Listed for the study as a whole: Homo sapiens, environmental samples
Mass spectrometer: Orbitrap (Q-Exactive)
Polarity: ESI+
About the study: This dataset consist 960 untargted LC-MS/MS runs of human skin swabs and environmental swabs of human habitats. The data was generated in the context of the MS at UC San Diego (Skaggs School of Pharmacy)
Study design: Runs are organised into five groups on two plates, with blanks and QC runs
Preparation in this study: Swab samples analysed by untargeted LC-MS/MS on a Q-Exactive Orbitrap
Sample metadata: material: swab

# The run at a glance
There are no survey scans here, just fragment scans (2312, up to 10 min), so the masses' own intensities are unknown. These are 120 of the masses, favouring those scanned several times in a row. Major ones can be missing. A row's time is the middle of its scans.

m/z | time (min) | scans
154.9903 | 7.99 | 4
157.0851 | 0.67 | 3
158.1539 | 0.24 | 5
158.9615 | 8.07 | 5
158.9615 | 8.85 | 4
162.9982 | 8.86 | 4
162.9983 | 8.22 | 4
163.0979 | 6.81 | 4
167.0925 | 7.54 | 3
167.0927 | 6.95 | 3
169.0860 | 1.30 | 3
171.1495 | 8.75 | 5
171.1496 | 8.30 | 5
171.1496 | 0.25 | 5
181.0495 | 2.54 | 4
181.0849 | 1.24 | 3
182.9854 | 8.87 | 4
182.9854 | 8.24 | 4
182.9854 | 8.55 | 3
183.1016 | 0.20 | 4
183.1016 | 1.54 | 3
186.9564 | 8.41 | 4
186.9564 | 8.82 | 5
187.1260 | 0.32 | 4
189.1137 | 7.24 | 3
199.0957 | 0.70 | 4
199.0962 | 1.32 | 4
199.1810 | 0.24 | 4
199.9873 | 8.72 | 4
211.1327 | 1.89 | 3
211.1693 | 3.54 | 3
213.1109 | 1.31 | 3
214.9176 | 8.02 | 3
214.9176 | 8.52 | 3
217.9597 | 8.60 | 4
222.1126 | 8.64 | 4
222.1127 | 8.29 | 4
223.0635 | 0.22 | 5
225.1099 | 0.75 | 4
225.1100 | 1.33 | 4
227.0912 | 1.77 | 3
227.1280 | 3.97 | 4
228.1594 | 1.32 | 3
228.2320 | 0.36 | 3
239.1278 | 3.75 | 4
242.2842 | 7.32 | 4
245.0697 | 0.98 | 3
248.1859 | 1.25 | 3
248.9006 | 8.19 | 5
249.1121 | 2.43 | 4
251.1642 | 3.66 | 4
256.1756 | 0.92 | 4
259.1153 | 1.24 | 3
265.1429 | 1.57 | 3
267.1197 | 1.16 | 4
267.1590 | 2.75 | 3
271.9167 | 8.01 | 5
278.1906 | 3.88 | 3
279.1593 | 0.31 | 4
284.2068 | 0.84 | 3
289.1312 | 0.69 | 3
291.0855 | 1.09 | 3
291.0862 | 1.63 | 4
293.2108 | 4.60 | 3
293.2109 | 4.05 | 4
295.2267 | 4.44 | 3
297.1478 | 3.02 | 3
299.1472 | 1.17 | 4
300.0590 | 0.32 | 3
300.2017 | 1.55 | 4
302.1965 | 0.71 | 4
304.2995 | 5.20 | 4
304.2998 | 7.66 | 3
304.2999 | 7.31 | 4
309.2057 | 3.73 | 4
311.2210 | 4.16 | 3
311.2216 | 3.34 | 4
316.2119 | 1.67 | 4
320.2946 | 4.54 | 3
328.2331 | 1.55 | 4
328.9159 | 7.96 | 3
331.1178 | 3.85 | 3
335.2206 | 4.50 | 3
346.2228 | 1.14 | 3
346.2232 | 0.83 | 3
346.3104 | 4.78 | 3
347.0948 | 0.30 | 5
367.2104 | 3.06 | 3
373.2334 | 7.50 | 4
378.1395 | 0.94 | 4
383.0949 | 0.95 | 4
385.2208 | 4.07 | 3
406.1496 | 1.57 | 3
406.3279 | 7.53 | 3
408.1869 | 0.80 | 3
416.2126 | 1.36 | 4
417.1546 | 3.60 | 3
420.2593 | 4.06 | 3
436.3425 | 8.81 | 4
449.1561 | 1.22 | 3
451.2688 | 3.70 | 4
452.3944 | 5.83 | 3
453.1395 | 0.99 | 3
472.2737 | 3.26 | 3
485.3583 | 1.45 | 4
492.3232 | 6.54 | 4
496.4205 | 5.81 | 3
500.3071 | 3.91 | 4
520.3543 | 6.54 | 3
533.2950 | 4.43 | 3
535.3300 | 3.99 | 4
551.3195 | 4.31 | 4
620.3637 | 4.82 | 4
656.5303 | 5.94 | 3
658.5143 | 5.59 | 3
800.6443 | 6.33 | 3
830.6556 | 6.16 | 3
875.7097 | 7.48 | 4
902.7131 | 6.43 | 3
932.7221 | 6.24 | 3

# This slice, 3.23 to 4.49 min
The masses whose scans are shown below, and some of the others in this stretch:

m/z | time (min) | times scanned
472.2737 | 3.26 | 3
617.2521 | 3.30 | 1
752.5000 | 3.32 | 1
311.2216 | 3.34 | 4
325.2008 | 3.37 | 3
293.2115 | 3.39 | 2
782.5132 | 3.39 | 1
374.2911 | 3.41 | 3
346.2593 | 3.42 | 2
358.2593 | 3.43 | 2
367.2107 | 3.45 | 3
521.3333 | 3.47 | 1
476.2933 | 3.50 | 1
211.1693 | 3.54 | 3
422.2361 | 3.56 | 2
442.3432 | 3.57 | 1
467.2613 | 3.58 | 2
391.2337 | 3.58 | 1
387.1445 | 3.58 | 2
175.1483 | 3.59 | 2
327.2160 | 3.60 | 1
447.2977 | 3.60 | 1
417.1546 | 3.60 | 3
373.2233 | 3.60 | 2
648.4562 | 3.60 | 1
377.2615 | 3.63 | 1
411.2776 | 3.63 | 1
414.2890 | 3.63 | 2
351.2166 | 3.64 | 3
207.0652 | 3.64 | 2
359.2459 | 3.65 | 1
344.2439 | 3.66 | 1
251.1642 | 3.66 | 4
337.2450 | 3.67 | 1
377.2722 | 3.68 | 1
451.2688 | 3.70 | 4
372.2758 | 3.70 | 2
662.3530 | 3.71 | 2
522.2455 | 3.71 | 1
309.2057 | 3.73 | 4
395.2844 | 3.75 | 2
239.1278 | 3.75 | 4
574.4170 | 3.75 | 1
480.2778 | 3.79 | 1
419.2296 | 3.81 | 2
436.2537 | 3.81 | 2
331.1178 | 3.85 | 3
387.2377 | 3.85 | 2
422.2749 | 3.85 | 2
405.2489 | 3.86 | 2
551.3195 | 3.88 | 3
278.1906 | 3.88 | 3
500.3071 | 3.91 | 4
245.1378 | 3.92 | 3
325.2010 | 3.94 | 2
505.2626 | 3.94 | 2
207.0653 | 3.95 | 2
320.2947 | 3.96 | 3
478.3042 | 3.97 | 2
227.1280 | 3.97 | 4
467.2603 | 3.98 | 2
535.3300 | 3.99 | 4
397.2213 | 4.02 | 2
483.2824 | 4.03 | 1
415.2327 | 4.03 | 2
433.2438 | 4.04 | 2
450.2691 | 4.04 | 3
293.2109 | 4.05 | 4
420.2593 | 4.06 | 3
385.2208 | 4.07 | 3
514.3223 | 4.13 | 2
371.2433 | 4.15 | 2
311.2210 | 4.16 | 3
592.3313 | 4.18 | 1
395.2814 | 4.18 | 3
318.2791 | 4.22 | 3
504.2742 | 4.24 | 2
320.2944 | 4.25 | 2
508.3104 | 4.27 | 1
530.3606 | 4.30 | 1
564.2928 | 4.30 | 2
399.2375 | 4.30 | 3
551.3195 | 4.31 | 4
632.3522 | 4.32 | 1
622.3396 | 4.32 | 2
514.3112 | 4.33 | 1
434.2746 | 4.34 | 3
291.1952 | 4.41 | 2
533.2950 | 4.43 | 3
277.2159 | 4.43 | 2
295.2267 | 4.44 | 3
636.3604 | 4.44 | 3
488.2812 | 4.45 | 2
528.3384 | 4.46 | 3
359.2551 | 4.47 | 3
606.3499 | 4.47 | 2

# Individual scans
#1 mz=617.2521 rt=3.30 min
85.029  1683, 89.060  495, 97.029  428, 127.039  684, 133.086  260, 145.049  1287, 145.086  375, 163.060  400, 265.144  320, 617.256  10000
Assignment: By mass alone: 145.086 C7H13O3+, 127.039 C6H7O3+, 97.029 C5H5O2+, 89.060 C4H9O2+, 85.029 C4H5O2+. Formula: undetermined. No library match.

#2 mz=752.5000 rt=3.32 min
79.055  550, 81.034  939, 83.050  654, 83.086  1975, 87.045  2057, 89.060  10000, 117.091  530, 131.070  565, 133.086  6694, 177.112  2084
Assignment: Ion formula probably C34H74NO16+.
Annotated peaks: 79.055 C6H7+; 81.034 C5H5O+; 83.050 C5H7O+; 83.086 C6H11+; 87.045 C4H7O2+; 89.060 C4H9O2+; 117.091 C6H13O2+; 131.070 C6H11O3+; 177.112 C8H17O4+

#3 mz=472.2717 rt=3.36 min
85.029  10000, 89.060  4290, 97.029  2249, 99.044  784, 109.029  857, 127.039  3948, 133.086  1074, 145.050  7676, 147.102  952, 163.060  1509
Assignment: By mass alone: 127.039 C6H7O3+, 109.029 C6H5O2+, 99.044 C5H7O2+, 97.029 C5H5O2+, 89.060 C4H9O2+, 85.029 C4H5O2+. Formula: undetermined. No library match.

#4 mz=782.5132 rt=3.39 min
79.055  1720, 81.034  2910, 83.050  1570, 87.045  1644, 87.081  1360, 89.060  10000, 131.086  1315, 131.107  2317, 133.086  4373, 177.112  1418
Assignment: By mass alone: 131.107 C7H15O2+, 131.086 C10H11+, 89.060 C4H9O2+, 87.081 C5H11O+, 87.045 C4H7O2+, 83.050 C5H7O+, 81.034 C5H5O+, 79.055 C6H7+. Formula: undetermined. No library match.

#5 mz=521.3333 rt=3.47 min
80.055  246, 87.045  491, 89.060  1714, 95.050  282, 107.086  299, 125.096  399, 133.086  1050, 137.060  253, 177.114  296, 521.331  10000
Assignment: By mass alone: 125.096 C8H13O+, 107.086 C8H11+, 95.050 C6H7O+, 89.060 C4H9O2+, 87.045 C4H7O2+. Candidate ion formulas, none certain: C26H49O10+ 0.34; C27H45N4O6+ 0.15. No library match.

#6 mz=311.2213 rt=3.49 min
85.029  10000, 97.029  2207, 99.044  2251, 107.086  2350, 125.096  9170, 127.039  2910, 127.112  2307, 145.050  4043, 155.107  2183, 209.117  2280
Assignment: By mass alone: 127.112 C8H15O+, 127.039 C6H7O3+, 125.096 C8H13O+, 107.086 C8H11+, 99.044 C5H7O2+, 97.029 C5H5O2+, 85.029 C4H5O2+. Formula: undetermined. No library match.

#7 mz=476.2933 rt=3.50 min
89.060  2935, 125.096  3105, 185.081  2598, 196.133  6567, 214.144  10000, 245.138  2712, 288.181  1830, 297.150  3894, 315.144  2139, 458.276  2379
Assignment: By mass alone: 125.096 C8H13O+, 89.060 C4H9O2+. Formula: undetermined. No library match.

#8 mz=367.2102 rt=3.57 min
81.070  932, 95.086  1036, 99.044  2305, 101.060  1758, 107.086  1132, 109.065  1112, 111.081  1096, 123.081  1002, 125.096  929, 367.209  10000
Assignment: By mass alone: 125.096 C8H13O+, 123.081 C8H11O+, 111.081 C7H11O+, 109.065 C7H9O+, 107.086 C8H11+, 101.060 C5H9O2+, 99.044 C5H7O2+, 95.086 C7H11+, 81.070 C6H9+. Candidate ion formulas, none certain: C20H31O6+ 0.37. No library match. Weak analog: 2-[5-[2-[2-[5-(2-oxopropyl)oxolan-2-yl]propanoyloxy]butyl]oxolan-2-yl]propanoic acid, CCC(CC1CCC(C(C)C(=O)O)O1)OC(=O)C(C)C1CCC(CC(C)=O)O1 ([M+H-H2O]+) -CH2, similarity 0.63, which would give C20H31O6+.

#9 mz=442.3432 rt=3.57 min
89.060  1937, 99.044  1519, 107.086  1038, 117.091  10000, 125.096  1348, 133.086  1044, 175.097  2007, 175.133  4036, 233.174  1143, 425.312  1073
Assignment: By mass alone: 125.096 C8H13O+, 117.091 C6H13O2+, 107.086 C8H11+, 99.044 C5H7O2+, 89.060 C4H9O2+. Formula: undetermined. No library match.

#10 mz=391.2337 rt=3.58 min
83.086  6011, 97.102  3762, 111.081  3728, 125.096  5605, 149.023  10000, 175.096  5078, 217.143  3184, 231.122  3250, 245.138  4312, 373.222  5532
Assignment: Ion formula probably C19H35O8+.
Annotated peaks: 83.086 C6H11+; 97.102 C7H13+; 111.081 C7H11O+; 125.096 C8H13O+; 149.023 C8H5O3+; 175.096 C8H15O4+; 217.143 C11H21O4+; 231.122 C11H19O5+; 245.138 C12H21O5+; 373.222 C19H33O7+ loss of H2O

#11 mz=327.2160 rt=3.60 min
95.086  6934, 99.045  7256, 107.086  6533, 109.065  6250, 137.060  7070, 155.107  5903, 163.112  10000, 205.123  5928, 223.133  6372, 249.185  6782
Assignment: Ion C18H31O5+, likely [M+H]+ of C18H30O5; structure open.
Annotated peaks: 95.086 C7H11+; 99.045 C5H7O2+; 107.086 C8H11+; 109.065 C7H9O+; 137.060 C8H9O2+; 155.107 C9H15O2+; 163.112 C11H15O+; 223.133 C13H19O3+; 249.185 C16H25O2+ loss of C2H6O3

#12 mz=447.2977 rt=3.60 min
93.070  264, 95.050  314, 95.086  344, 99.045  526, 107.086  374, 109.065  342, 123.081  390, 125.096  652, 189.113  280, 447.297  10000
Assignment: By mass alone: 125.096 C8H13O+, 123.081 C8H11O+, 109.065 C7H9O+, 107.086 C8H11+, 99.045 C5H7O2+, 95.086 C7H11+, 95.050 C6H7O+, 93.070 C7H9+. Formula: undetermined. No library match. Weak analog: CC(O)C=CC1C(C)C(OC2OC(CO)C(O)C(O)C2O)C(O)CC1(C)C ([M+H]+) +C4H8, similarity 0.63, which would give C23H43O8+.

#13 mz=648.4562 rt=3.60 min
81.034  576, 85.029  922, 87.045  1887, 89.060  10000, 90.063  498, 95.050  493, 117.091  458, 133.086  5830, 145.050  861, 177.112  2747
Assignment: Ion formula probably C30H66NO13+. A better scan would help confirm this.
Annotated peaks: 81.034 C5H5O+; 85.029 C4H5O2+; 87.045 C4H7O2+; 89.060 C4H9O2+; 95.050 C6H7O+; 117.091 C6H13O2+; 145.050 C6H9O4+; 177.112 C8H17O4+

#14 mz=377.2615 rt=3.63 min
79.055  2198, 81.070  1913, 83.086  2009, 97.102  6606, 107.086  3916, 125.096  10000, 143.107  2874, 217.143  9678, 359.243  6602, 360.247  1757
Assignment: By mass alone: 125.096 C8H13O+, 107.086 C8H11+, 97.102 C7H13+, 83.086 C6H11+, 81.070 C6H9+, 79.055 C6H7+. Formula: undetermined. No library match.

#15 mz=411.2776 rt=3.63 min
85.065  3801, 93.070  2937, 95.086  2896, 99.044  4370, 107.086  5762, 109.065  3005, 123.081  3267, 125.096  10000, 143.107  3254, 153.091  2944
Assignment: By mass alone: 125.096 C8H13O+, 123.081 C8H11O+, 109.065 C7H9O+, 107.086 C8H11+, 99.044 C5H7O2+, 95.086 C7H11+, 93.070 C7H9+, 85.065 C5H9O+. Formula: undetermined. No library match.

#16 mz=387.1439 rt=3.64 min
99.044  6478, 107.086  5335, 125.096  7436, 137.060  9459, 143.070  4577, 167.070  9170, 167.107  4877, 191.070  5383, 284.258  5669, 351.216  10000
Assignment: By mass alone: 125.096 C8H13O+, 107.086 C8H11+, 99.044 C5H7O2+. Formula: undetermined. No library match.

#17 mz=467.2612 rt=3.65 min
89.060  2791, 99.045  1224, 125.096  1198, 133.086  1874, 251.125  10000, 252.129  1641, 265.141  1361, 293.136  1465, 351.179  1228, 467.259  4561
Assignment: Ion formula probably C23H40NaO8+. This spectrum alone may not be enough to confirm it.
Annotated peaks: 89.060 C4H9O2+; 99.045 C5H7O2+; 125.096 C8H13O+; 251.125 C12H20NaO4+; 265.141 C13H22NaO4+; 293.136 C14H22NaO5+; 351.179 C17H28NaO6+; 467.259 C23H40NaO8+ precursor

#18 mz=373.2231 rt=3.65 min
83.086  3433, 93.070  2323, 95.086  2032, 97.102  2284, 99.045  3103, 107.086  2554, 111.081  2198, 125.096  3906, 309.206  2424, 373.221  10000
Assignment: By mass alone: 125.096 C8H13O+, 111.081 C7H11O+, 107.086 C8H11+, 99.045 C5H7O2+, 97.102 C7H13+, 95.086 C7H11+, 93.070 C7H9+, 83.086 C6H11+. Candidate ion formulas, none certain: C19H33O7+ 0.46; C20H29N4O3+ 0.36. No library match.

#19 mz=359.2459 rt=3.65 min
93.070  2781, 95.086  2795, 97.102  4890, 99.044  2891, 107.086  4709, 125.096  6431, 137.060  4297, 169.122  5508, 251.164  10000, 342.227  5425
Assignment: By mass alone: 125.096 C8H13O+, 107.086 C8H11+, 99.044 C5H7O2+, 97.102 C7H13+, 95.086 C7H11+, 93.070 C7H9+. Formula: undetermined. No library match.

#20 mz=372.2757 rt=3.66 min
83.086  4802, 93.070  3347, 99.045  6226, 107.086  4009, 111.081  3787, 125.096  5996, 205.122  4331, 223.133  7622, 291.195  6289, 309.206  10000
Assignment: Ion formula probably C20H38NO5+. A better scan would help confirm this.
Annotated peaks: 83.086 C6H11+; 93.070 C7H9+; 99.045 C5H7O2+; 107.086 C8H11+; 111.081 C7H11O+; 125.096 C8H13O+; 291.195 C18H27O3+; 309.206 C18H29O4+

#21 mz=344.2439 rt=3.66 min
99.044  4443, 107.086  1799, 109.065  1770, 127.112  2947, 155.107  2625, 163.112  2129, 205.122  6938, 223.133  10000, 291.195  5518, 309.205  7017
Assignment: Ion C18H34NO5+, likely [M+NH4]+ of C18H30O5; structure open.
Annotated peaks: 99.044 C5H7O2+; 107.086 C8H11+; 109.065 C7H9O+; 127.112 C8H15O+; 155.107 C9H15O2+; 163.112 C11H15O+; 291.195 C18H27O3+ loss of 2 H2O + NH3; 309.205 C18H29O4+ loss of H2O + NH3

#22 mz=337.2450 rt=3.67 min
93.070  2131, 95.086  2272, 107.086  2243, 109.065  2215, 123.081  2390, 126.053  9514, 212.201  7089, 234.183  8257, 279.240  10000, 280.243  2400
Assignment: By mass alone: 123.081 C8H11O+, 109.065 C7H9O+, 107.086 C8H11+, 95.086 C7H11+, 93.070 C7H9+. Formula: undetermined. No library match.

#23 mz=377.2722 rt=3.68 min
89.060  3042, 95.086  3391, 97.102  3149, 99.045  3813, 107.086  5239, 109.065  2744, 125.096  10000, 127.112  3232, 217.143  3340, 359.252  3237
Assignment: Candidate ion formulas, none certain: C20H41O4S+ 0.85. If right, neutral C20H40O4S, [M+H]+. If C20H41O4S+: assigned ions: 217.143 C11H21O4+, 127.112 C8H15O+, 125.096 C8H13O+, 109.065 C7H9O+, 107.086 C8H11+, 99.045 C5H7O2+, 97.102 C7H13+, 95.086 C7H11+. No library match.

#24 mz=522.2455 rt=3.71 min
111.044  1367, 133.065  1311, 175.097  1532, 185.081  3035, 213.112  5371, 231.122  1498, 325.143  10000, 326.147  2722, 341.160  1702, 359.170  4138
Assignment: By mass alone: 111.044 C6H7O2+. Candidate ion formulas, none certain: C23H41NO10P+ 0.32. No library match.

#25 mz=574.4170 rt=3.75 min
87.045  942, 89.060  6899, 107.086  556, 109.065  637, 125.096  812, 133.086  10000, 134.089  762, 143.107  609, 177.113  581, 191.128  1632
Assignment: Ion C27H60NO11+, likely [M+NH4]+ of C27H56O11; structure open. Class: Organooxygen compounds.
Candidates for C27H56O11 [M+NH4]+, with the chance of each: CC(CO)OCC(C)OCC(C)OCC(C)OCC(C)OCC(C)OCC(C)OCCOCCOCCO (in silico) (0.14); other (0.86)
Annotated peaks: 87.045 C4H7O2+; 89.060 C4H9O2+; 107.086 C8H11+; 109.065 C7H9O+; 125.096 C8H13O+; 143.107 C8H15O2+; 177.113 C8H17O4+; 191.128 C9H19O4+

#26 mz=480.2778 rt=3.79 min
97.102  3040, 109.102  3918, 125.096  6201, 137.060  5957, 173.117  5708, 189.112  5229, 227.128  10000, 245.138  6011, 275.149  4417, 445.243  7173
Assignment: Ion formula probably C22H42NO10+.
Annotated peaks: 97.102 C7H13+; 109.102 C8H13+; 125.096 C8H13O+; 137.060 C8H9O2+; 173.117 C9H17O3+; 189.112 C9H17O4+; 227.128 C12H19O4+; 245.138 C12H21O5+; 275.149 C13H23O6+; 445.243 C22H37O9+ loss of H2O + NH3

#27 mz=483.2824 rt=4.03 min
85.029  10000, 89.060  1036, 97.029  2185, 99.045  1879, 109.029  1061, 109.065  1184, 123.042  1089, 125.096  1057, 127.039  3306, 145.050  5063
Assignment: Ion formula probably C22H43O11+. This ion alone may not settle the call.
Annotated peaks: 85.029 C4H5O2+; 89.060 C4H9O2+; 97.029 C5H5O2+; 99.045 C5H7O2+; 109.029 C6H5O2+; 109.065 C7H9O+; 125.096 C8H13O+; 127.039 C6H7O3+; 145.050 C6H9O4+

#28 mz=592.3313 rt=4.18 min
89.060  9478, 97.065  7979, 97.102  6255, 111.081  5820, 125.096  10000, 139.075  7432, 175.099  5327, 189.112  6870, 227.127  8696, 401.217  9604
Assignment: Ion formula probably C28H50NO12+. This ion alone may not settle the call.
Annotated peaks: 89.060 C4H9O2+; 97.065 C6H9O+; 97.102 C7H13+; 111.081 C7H11O+; 125.096 C8H13O+; 139.075 C8H11O2+; 175.099 C11H13NO+•; 189.112 C9H17O4+; 227.127 C12H19O4+; 401.217 C20H33O8+

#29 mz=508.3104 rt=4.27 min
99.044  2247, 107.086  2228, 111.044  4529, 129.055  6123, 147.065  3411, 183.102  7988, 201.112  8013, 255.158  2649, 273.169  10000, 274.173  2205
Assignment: Ion C24H46NO10+, likely [M+NH4]+ of C24H42O10; structure open. A better scan would help confirm this.
Candidates for C24H42O10 [M+NH4]+, with the chance of each: O=C(CCCCC(=O)OCCCCOC(=O)CCCCC(=O)OCCCCO)OCCCCO (0.33); other (0.67)
Annotated peaks: 99.044 C5H7O2+; 107.086 C8H11+; 111.044 C6H7O2+; 129.055 C6H9O3+; 147.065 C6H11O4+; 183.102 C10H15O3+; 201.112 C10H17O4+; 255.158 C14H23O4+; 273.169 C14H25O5+

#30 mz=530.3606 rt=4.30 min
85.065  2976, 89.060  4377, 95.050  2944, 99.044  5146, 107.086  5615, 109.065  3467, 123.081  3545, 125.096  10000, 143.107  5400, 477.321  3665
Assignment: By mass alone: 125.096 C8H13O+, 123.081 C8H11O+, 109.065 C7H9O+, 107.086 C8H11+, 99.044 C5H7O2+, 95.050 C6H7O+, 89.060 C4H9O2+, 85.065 C5H9O+. Formula: undetermined. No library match.

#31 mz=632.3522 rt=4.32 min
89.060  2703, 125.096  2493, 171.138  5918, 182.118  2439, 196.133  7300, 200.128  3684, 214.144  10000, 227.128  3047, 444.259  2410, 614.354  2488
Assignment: By mass alone: 125.096 C8H13O+, 89.060 C4H9O2+. Formula: undetermined. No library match.

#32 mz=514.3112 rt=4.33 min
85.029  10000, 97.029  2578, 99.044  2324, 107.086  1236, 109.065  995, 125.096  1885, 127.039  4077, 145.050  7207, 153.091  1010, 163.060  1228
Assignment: By mass alone: 127.039 C6H7O3+, 125.096 C8H13O+, 109.065 C7H9O+, 107.086 C8H11+, 99.044 C5H7O2+, 97.029 C5H5O2+, 85.029 C4H5O2+. Formula: undetermined. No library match.

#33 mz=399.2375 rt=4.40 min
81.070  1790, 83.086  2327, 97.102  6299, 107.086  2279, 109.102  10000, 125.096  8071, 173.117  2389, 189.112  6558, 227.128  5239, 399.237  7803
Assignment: Ion C21H35O7+, likely [M+H]+ of C21H34O7; structure open.
Annotated peaks: 81.070 C6H9+; 83.086 C6H11+; 97.102 C7H13+; 107.086 C8H11+; 109.102 C8H13+; 125.096 C8H13O+; 173.117 C9H17O3+; 189.112 C9H17O4+; 227.128 C12H19O4+; 399.237 C21H35O7+ precursor

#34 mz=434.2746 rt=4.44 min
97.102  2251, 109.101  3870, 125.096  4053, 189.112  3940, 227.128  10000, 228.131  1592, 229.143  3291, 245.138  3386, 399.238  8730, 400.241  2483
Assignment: Ion C21H40NO8+, likely [M+NH4]+ of C21H36O8; structure open.
Annotated peaks: 97.102 C7H13+; 109.101 C8H13+; 125.096 C8H13O+; 189.112 C9H17O4+; 227.128 C12H19O4+; 229.143 C12H21O4+; 245.138 C12H21O5+; 399.238 C21H35O7+ loss of H2O + NH3

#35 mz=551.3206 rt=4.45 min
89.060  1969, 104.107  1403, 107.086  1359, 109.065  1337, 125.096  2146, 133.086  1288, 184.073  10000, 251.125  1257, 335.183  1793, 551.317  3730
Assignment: By mass alone: 125.096 C8H13O+, 109.065 C7H9O+, 107.086 C8H11+, 104.107 C5H14NO+, 89.060 C4H9O2+. Formula: undetermined. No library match.

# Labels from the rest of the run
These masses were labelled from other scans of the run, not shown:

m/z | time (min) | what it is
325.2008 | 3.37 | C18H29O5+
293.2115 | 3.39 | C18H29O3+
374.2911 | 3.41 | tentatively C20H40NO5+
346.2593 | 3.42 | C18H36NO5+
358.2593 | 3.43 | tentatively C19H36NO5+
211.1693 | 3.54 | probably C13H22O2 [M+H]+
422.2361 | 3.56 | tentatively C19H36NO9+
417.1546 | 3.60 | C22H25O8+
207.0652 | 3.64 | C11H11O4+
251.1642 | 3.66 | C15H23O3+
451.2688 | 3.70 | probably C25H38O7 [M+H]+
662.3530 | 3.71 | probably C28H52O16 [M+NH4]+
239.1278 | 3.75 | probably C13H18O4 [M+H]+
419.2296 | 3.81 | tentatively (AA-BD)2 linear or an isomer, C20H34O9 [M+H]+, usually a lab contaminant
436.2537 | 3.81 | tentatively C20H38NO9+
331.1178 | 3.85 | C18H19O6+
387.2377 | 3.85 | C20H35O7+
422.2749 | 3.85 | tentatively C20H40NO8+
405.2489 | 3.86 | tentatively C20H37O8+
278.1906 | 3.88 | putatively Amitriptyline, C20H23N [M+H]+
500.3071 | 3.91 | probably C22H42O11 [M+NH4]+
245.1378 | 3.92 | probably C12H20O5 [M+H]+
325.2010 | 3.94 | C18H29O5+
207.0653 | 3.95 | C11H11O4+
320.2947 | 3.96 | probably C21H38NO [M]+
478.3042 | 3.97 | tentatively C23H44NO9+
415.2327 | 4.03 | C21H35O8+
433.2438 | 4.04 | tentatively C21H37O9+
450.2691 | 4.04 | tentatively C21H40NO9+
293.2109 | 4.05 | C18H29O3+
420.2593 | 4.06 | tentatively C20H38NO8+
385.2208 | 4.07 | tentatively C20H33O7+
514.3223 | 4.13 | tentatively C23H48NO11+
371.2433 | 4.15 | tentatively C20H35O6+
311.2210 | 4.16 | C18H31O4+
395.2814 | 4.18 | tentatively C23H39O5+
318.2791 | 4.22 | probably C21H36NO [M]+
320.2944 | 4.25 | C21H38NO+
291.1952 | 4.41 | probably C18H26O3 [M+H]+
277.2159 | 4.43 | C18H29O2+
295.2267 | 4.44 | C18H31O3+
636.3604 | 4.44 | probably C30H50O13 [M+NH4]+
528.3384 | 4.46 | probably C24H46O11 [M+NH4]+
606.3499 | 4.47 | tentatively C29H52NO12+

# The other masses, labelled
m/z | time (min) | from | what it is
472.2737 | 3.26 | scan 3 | unassigned
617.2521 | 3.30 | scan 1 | unassigned
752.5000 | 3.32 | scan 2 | tentatively C34H74NO16+, in a PEG-type series, so probably a contaminant
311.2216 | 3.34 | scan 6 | unassigned
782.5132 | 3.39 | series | probably an ethoxylated polymer, in a series 44.026 Da apart in neutral mass
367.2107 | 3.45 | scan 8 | unassigned
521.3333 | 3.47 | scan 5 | unassigned
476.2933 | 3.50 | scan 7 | unassigned
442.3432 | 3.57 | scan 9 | unassigned
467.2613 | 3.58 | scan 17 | tentatively C23H40NaO8+
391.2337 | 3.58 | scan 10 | tentatively C19H35O8+
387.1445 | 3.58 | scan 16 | unassigned
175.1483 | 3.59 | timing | probably [M+H-2H2O]+ of the molecule that gives 211.1693 (C13H22O2)
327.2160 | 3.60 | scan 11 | probably C18H30O5 [M+H]+
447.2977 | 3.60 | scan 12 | unassigned
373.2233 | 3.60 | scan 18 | unassigned
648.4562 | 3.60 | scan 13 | tentatively C30H66NO13+
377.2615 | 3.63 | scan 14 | unassigned
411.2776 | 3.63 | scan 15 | unassigned
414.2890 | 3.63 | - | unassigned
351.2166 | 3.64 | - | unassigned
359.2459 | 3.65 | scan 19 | unassigned
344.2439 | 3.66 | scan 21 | probably C18H30O5 [M+NH4]+
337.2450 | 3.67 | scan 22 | unassigned
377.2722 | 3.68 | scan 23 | unassigned
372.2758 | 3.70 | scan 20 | tentatively C20H38NO5+
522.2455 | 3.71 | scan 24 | unassigned
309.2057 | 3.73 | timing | probably [M+H-H2O]+ of the molecule that gives 344.2439 (C18H30O5)
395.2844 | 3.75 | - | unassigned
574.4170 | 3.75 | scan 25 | probably C27H56O11 [M+NH4]+
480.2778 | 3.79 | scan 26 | tentatively C22H42NO10+
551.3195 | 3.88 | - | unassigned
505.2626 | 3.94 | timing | probably [M+Na]+ of the molecule that gives 500.3071 (C22H42O11)
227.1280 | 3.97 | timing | probably [M+H-H2O]+ of the molecule that gives 245.1378 (C12H20O5)
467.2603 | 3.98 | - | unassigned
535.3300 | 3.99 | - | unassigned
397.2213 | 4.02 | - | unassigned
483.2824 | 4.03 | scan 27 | tentatively C22H43O11+
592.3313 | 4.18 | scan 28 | tentatively C28H50NO12+
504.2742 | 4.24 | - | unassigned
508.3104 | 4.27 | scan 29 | probably C24H42O10 [M+NH4]+
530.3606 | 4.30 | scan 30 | unassigned
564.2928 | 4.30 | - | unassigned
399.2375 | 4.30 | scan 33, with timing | probably [M+H-H2O]+ of the molecule that gives 434.2746 (C21H36O8)
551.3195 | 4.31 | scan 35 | unassigned
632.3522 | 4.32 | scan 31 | unassigned
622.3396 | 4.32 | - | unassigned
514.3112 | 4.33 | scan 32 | unassigned
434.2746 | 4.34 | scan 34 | probably C21H36O8 [M+NH4]+
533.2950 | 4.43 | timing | probably [M+Na]+ of the molecule that gives 528.3384 (C24H46O11)
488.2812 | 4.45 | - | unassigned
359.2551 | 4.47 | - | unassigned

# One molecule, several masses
- At 3.54 min, 2 masses probably come from one molecule, C13H22O2: 211.1693 [M+H]+ and 175.1483 [M+H-2H2O]+.
- At 3.66 min, 2 masses probably come from one molecule, C18H30O5: 344.2439 [M+NH4]+ and 309.2057 [M+H-H2O]+.
- At 3.91 min, 2 masses probably come from one molecule, C22H42O11: 500.3071 [M+NH4]+ and 505.2626 [M+Na]+.
- At 3.92 min, 2 masses probably come from one molecule, C12H20O5: 245.1378 [M+H]+ and 227.1280 [M+H-H2O]+.
- At 4.34 min, 2 masses probably come from one molecule, C21H36O8: 434.2746 [M+NH4]+ and 399.2375 [M+H-H2O]+.
- At 4.46 min, 2 masses probably come from one molecule, C24H46O11: 528.3384 [M+NH4]+ and 533.2950 [M+Na]+.